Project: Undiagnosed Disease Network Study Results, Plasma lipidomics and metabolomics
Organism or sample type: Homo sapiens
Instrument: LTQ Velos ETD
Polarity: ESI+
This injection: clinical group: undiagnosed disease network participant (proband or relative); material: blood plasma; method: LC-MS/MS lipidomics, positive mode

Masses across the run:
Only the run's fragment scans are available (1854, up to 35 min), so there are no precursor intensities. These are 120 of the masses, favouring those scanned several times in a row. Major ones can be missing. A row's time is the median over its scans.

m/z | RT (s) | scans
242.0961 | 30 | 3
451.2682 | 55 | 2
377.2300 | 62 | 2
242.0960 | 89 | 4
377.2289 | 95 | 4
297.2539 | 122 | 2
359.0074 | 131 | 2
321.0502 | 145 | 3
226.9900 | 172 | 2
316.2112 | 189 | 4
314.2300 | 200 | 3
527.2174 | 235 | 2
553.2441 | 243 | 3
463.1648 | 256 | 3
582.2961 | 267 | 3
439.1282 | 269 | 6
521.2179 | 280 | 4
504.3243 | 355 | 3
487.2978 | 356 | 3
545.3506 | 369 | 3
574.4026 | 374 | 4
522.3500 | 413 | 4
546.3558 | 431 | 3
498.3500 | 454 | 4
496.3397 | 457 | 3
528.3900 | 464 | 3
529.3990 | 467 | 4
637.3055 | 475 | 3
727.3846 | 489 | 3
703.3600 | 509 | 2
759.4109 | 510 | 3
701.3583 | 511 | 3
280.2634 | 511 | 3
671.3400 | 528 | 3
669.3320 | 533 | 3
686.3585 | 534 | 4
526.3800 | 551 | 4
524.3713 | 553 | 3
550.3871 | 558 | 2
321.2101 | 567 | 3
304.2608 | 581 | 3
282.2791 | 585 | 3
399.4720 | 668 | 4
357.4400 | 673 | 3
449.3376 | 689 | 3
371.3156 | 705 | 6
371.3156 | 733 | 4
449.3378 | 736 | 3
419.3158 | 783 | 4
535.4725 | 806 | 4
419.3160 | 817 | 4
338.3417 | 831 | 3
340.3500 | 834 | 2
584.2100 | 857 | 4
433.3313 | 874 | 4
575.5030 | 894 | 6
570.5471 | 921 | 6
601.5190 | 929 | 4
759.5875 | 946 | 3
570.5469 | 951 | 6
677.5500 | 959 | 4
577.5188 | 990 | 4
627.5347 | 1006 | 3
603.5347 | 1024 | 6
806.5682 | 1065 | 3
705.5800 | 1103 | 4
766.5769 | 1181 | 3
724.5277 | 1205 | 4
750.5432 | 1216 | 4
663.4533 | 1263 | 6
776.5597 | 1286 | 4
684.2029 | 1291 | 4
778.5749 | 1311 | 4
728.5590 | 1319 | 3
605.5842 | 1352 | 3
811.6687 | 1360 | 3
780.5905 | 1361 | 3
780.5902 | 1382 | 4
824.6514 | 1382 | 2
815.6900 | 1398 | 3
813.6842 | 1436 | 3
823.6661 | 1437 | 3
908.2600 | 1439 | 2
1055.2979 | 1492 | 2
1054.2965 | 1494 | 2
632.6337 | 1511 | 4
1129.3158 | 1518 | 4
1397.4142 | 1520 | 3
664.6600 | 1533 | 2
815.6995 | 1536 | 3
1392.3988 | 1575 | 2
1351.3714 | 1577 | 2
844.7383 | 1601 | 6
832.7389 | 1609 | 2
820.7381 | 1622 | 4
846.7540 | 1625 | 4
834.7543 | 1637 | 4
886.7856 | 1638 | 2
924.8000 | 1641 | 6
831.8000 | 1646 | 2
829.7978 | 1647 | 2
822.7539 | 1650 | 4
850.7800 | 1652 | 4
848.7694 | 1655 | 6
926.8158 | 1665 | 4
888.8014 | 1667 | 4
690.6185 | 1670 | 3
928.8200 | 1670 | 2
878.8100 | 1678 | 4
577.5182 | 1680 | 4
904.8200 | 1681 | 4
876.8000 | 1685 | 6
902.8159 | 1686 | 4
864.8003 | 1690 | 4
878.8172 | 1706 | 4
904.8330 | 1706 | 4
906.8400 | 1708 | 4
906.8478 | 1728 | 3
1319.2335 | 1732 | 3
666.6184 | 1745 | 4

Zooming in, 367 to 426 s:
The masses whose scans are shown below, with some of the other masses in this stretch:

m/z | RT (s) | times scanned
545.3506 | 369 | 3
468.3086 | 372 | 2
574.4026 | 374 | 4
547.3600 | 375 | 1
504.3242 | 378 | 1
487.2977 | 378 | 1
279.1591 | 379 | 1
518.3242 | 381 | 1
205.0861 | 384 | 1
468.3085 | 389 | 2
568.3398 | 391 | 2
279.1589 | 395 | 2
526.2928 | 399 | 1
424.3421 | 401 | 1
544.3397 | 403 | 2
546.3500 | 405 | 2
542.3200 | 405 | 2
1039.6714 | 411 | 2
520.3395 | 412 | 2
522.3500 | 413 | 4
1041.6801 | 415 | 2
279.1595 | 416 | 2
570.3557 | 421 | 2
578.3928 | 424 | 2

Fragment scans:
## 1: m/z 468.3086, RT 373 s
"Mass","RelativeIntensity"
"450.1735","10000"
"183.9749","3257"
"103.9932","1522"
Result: Composition C22H47NO7P+; not identified further. A better scan would help confirm this. Some main peaks are unassigned, so the spectrum may be mixed.

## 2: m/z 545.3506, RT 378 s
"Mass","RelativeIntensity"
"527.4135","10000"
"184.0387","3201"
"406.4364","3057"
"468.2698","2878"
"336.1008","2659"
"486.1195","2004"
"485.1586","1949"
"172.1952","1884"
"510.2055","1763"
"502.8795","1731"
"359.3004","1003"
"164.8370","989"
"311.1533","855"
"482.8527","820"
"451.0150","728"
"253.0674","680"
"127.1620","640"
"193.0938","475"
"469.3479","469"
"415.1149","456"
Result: Best ion formula, uncertain: C31H50N2O4P+. Another ion of the same compound would help confirm this. Some main peaks are unassigned, so the spectrum may be mixed.

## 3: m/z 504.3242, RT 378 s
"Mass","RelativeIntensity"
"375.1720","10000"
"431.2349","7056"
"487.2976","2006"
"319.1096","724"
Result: Best ion formula, uncertain: C29H47NO4P+. (p = 0.59).
Peaks:
  319.1096 = C17H20O4P+
  375.1720 = C21H28O4P+
  431.2349 = C25H36O4P+
  487.2976 = C29H44O4P+
Candidates for C29H43O4P [M+NH4]+, with the chance of each:
  CC(C)(C)c1cc2c(c(C(C)(C)C)c1)OP(=O)(O)Oc1c(cc(C(C)(C)C)cc1C(C)(C)C)C2 47%
  none of these 53%

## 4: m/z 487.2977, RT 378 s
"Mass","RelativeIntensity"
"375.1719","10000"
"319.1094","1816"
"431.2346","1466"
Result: Tentatively CC(C)(C)c1cc2c(c(C(C)(C)C)c1)OP(=O)(O)Oc1c(cc(C(C)(C)C)cc1C(C)(C)C)C2 (C29H43O4P, [M+H]+). (p = 0.54). Likely class: Organic phosphoric acids and derivatives.
Peaks:
  319.1094 = C17H20O4P+
  375.1719 = C21H28O4P+
  431.2346 = C25H36O4P+
Candidates for C29H43O4P [M+H]+, with the chance of each:
  CC(C)(C)c1cc2c(c(C(C)(C)C)c1)OP(=O)(O)Oc1c(cc(C(C)(C)C)cc1C(C)(C)C)C2 54%
  CC(C)(C)c1ccc2c(C(C)(C)C)c1Cc1c(C(C)(C)C)ccc(c1C(C)(C)C)OP(=O)(O)O2 4%
  COP1(=O)Oc2c(cc(C(C)(C)C)cc2C(C)(C)C)-c2cc(C(C)(C)C)cc(C(C)(C)C)c2O1 4%
  CC(C)(C)c1cc2c(c(C(C)(C)C)c1)Cc1c(cc(C(C)(C)C)cc1C(C)(C)C)OP(=O)(O)O2 4%
  none of these 34%

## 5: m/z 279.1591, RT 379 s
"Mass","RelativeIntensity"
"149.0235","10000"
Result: Tentatively Dibutyl phthalate, CCCCOC(=O)c1ccccc1C(=O)OCCCC or a related isomer (C16H22O4, [M+H]+). (p = 0.52). Likely class: Benzene and substituted derivatives.
Peaks:
  149.0235 = C8H5O3+

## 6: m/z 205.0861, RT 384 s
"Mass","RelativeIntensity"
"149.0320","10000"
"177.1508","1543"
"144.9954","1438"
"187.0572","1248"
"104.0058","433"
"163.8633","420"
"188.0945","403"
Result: Best ion formula, uncertain: C12H13O3+. A better scan would help confirm this. Some main peaks are unassigned, so the spectrum may be mixed.

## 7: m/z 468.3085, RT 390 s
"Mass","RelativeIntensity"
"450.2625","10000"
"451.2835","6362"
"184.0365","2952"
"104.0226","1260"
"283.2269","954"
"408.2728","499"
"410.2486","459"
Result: Composition C22H47NO7P+; not identified further. A better scan would help confirm this.

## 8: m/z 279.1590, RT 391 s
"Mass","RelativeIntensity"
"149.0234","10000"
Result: Tentatively Dibutyl phthalate, CCCCOC(=O)c1ccccc1C(=O)OCCCC or a related isomer (C16H22O4, [M+H]+). (p = 0.52). Likely class: Benzene and substituted derivatives.
Peaks:
  149.0234 = C8H5O3+

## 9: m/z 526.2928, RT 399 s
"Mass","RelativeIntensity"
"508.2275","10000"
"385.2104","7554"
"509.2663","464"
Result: Best ion formula, uncertain: C27H45NO7P+. A better scan would help confirm this. Some main peaks are unassigned, so the spectrum may be mixed.

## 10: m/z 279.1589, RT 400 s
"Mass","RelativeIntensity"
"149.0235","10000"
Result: Tentatively Dibutyl phthalate, CCCCOC(=O)c1ccccc1C(=O)OCCCC or a related isomer (C16H22O4, [M+H]+). (p = 0.52). Likely class: Benzene and substituted derivatives.
Peaks:
  149.0235 = C8H5O3+

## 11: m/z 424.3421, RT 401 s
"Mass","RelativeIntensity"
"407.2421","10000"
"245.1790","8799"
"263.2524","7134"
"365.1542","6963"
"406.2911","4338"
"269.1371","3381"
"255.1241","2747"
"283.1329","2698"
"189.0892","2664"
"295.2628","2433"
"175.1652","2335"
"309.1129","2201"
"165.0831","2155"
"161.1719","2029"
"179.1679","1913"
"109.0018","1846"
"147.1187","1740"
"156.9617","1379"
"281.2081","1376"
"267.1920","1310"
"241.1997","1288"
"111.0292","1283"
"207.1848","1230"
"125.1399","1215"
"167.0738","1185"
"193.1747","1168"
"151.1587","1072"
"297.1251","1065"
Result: Best ion formula, uncertain: C25H46NO4+. A better scan would help confirm this. Some main peaks are unassigned, so the spectrum may be mixed.

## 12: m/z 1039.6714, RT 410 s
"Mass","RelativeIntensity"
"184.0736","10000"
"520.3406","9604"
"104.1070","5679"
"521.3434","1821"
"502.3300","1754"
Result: Best ion formula, uncertain: C52H101N2O14P2+. (p = 0.84). Likely class: Glycerophospholipids.
Peaks:
  104.1070 = C5H14NO+
  184.0736 = C5H15NO4P+

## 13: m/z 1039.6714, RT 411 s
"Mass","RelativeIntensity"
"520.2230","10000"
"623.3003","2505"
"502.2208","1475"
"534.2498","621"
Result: Best ion formula, uncertain: C52H101N2O14P2+. A better scan would help confirm this. Some main peaks are unassigned, so the spectrum may be mixed.

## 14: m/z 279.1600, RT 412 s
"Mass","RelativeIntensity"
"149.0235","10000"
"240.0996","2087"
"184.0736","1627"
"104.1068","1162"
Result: Likely formula C16H22O4 ([M+H]+, ion C16H23O4+). (p = 0.75). Likely class: Benzene and substituted derivatives. A better scan would help confirm this.
Peaks:
  149.0235 = C8H5O3+
Candidates for C16H22O4 [M+H]+, with the chance of each:
  Octyl hydrogen phthalate, CCCCCCCCOC(=O)c1ccccc1C(=O)O 22%
  Diisobutyl phthalate, CC(C)COC(=O)c1ccccc1C(=O)OCC(C)C 6%
  Dibutyl phthalate, CCCCOC(=O)c1ccccc1C(=O)OCCCC 5%
  none of these 67%

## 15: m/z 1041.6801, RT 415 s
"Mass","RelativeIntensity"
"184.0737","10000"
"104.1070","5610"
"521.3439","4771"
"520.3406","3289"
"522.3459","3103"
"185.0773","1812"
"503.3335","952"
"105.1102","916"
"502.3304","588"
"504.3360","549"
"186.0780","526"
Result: Best ion formula, uncertain: C52H101N2O14P2+. The selected precursor is its M+2 isotope peak. (p = 0.78)

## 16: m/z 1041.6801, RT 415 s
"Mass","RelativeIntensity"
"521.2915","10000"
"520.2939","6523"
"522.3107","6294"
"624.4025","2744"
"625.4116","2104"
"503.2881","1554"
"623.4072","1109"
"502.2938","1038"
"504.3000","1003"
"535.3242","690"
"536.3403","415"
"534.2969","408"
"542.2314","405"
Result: Best ion formula, uncertain: C52H101N2O14P2+. The selected precursor is its M+2 isotope peak.

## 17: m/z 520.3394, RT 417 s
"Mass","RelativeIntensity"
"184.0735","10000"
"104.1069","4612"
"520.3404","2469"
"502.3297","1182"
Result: Fragments are those of a lysophosphatidylcholine. Mass fits LPC 18:2, C26H50NO7P, as [M+H]+.
Peaks:
  104.1069 = C5H14NO+
  184.0735 = C5H15NO4P+
  502.3297 = C26H49NO6P+
  520.3404 = C26H51NO7P+ (precursor)

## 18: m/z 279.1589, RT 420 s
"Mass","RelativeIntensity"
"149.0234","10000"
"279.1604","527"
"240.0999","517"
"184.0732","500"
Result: Tentatively Dibutyl phthalate, CCCCOC(=O)c1ccccc1C(=O)OCCCC or a related isomer (C16H22O4, [M+H]+). (p = 0.51). Likely class: Benzene and substituted derivatives.
Peaks:
  149.0234 = C8H5O3+
  279.1604 = C16H23O4+ (precursor)

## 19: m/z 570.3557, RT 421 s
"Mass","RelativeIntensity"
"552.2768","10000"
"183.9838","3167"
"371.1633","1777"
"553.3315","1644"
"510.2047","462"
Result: Composition C30H53NO7P+; not identified further. A better scan would help confirm this. Some main peaks are unassigned, so the spectrum may be mixed.

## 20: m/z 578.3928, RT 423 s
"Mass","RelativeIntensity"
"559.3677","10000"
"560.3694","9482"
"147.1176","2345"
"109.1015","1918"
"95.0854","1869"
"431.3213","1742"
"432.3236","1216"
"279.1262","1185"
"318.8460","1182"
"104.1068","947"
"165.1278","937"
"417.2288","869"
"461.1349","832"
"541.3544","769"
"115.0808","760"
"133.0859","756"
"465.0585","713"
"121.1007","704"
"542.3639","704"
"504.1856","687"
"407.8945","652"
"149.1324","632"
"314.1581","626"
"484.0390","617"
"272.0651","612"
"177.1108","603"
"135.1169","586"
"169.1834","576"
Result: By mass alone: 165.1278 C11H17O+, 149.1324 C11H17+, 147.1176 C11H15+, 135.1169 C10H15+, 133.0859 C6H13O3+, 121.1007 C9H13+, 109.1015 C8H13+, 104.1068 C5H14NO+, 95.0854 C7H11+.

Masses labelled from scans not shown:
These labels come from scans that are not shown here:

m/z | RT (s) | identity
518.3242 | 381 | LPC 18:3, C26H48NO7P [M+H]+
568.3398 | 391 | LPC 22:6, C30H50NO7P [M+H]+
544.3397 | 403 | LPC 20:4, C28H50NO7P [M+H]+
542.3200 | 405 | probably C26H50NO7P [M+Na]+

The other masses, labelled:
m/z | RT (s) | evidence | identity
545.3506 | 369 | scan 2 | tentatively C31H50N2O4P+ (the spectrum may be mixed)
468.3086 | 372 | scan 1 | probably C22H47NO7P+ (the spectrum may be mixed)
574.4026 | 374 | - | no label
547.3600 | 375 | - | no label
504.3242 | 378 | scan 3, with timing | probably [M+NH4]+ of the molecule that gives 487.2977 (C29H43O4P), usually a lab contaminant
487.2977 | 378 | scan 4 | tentatively CC(C)(C)c1cc2c(c(C(C)(C)C)c1)OP(=O)(O)Oc1c(cc(C(C)(C)C)cc1C(C)(C)C)C2, C29H43O4P [M+H]+, usually a lab contaminant
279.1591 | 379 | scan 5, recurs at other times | tentatively Dibutyl phthalate or an isomer, C16H22O4 [M+H]+, usually a lab contaminant (perhaps background, or a peak's tail)
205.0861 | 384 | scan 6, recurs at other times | tentatively C12H13O3+ (the spectrum may be mixed) (perhaps background, or a peak's tail)
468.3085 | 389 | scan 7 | probably C22H47NO7P+
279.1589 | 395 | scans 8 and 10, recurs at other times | tentatively Dibutyl phthalate or an isomer, C16H22O4 [M+H]+, usually a lab contaminant (perhaps background, or a peak's tail)
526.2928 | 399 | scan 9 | tentatively C27H45NO7P+ (the spectrum may be mixed)
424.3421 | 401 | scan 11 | tentatively C25H46NO4+ (the spectrum may be mixed)
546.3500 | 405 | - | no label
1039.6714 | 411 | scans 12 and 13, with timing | probably [2M+H]+ of the molecule that gives 520.3395 (LPC 18:2)
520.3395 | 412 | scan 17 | LPC 18:2, C26H50NO7P [M+H]+
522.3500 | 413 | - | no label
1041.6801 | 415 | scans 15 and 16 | perhaps an isotope peak of C52H101N2O14P2+
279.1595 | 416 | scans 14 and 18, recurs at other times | tentatively Dibutyl phthalate or an isomer, C16H22O4 [M+H]+, usually a lab contaminant (perhaps background, or a peak's tail)
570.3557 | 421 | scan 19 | probably C30H53NO7P+ (the spectrum may be mixed)
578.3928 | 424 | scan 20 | no label

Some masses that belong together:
- At 378 s, 2 masses probably come from one molecule, tentatively CC(C)(C)c1cc2c(c(C(C)(C)C)c1)OP(=O)(O)Oc1c(cc(C(C)(C)C)cc1C(C)(C)C)C2 (C29H43O4P), usually a lab contaminant: 487.2977 [M+H]+ and 504.3242 [M+NH4]+.
- At 412 s, 2 masses probably come from one molecule, LPC 18:2 (C26H50NO7P): 520.3395 [M+H]+ and 1039.6714 [2M+H]+.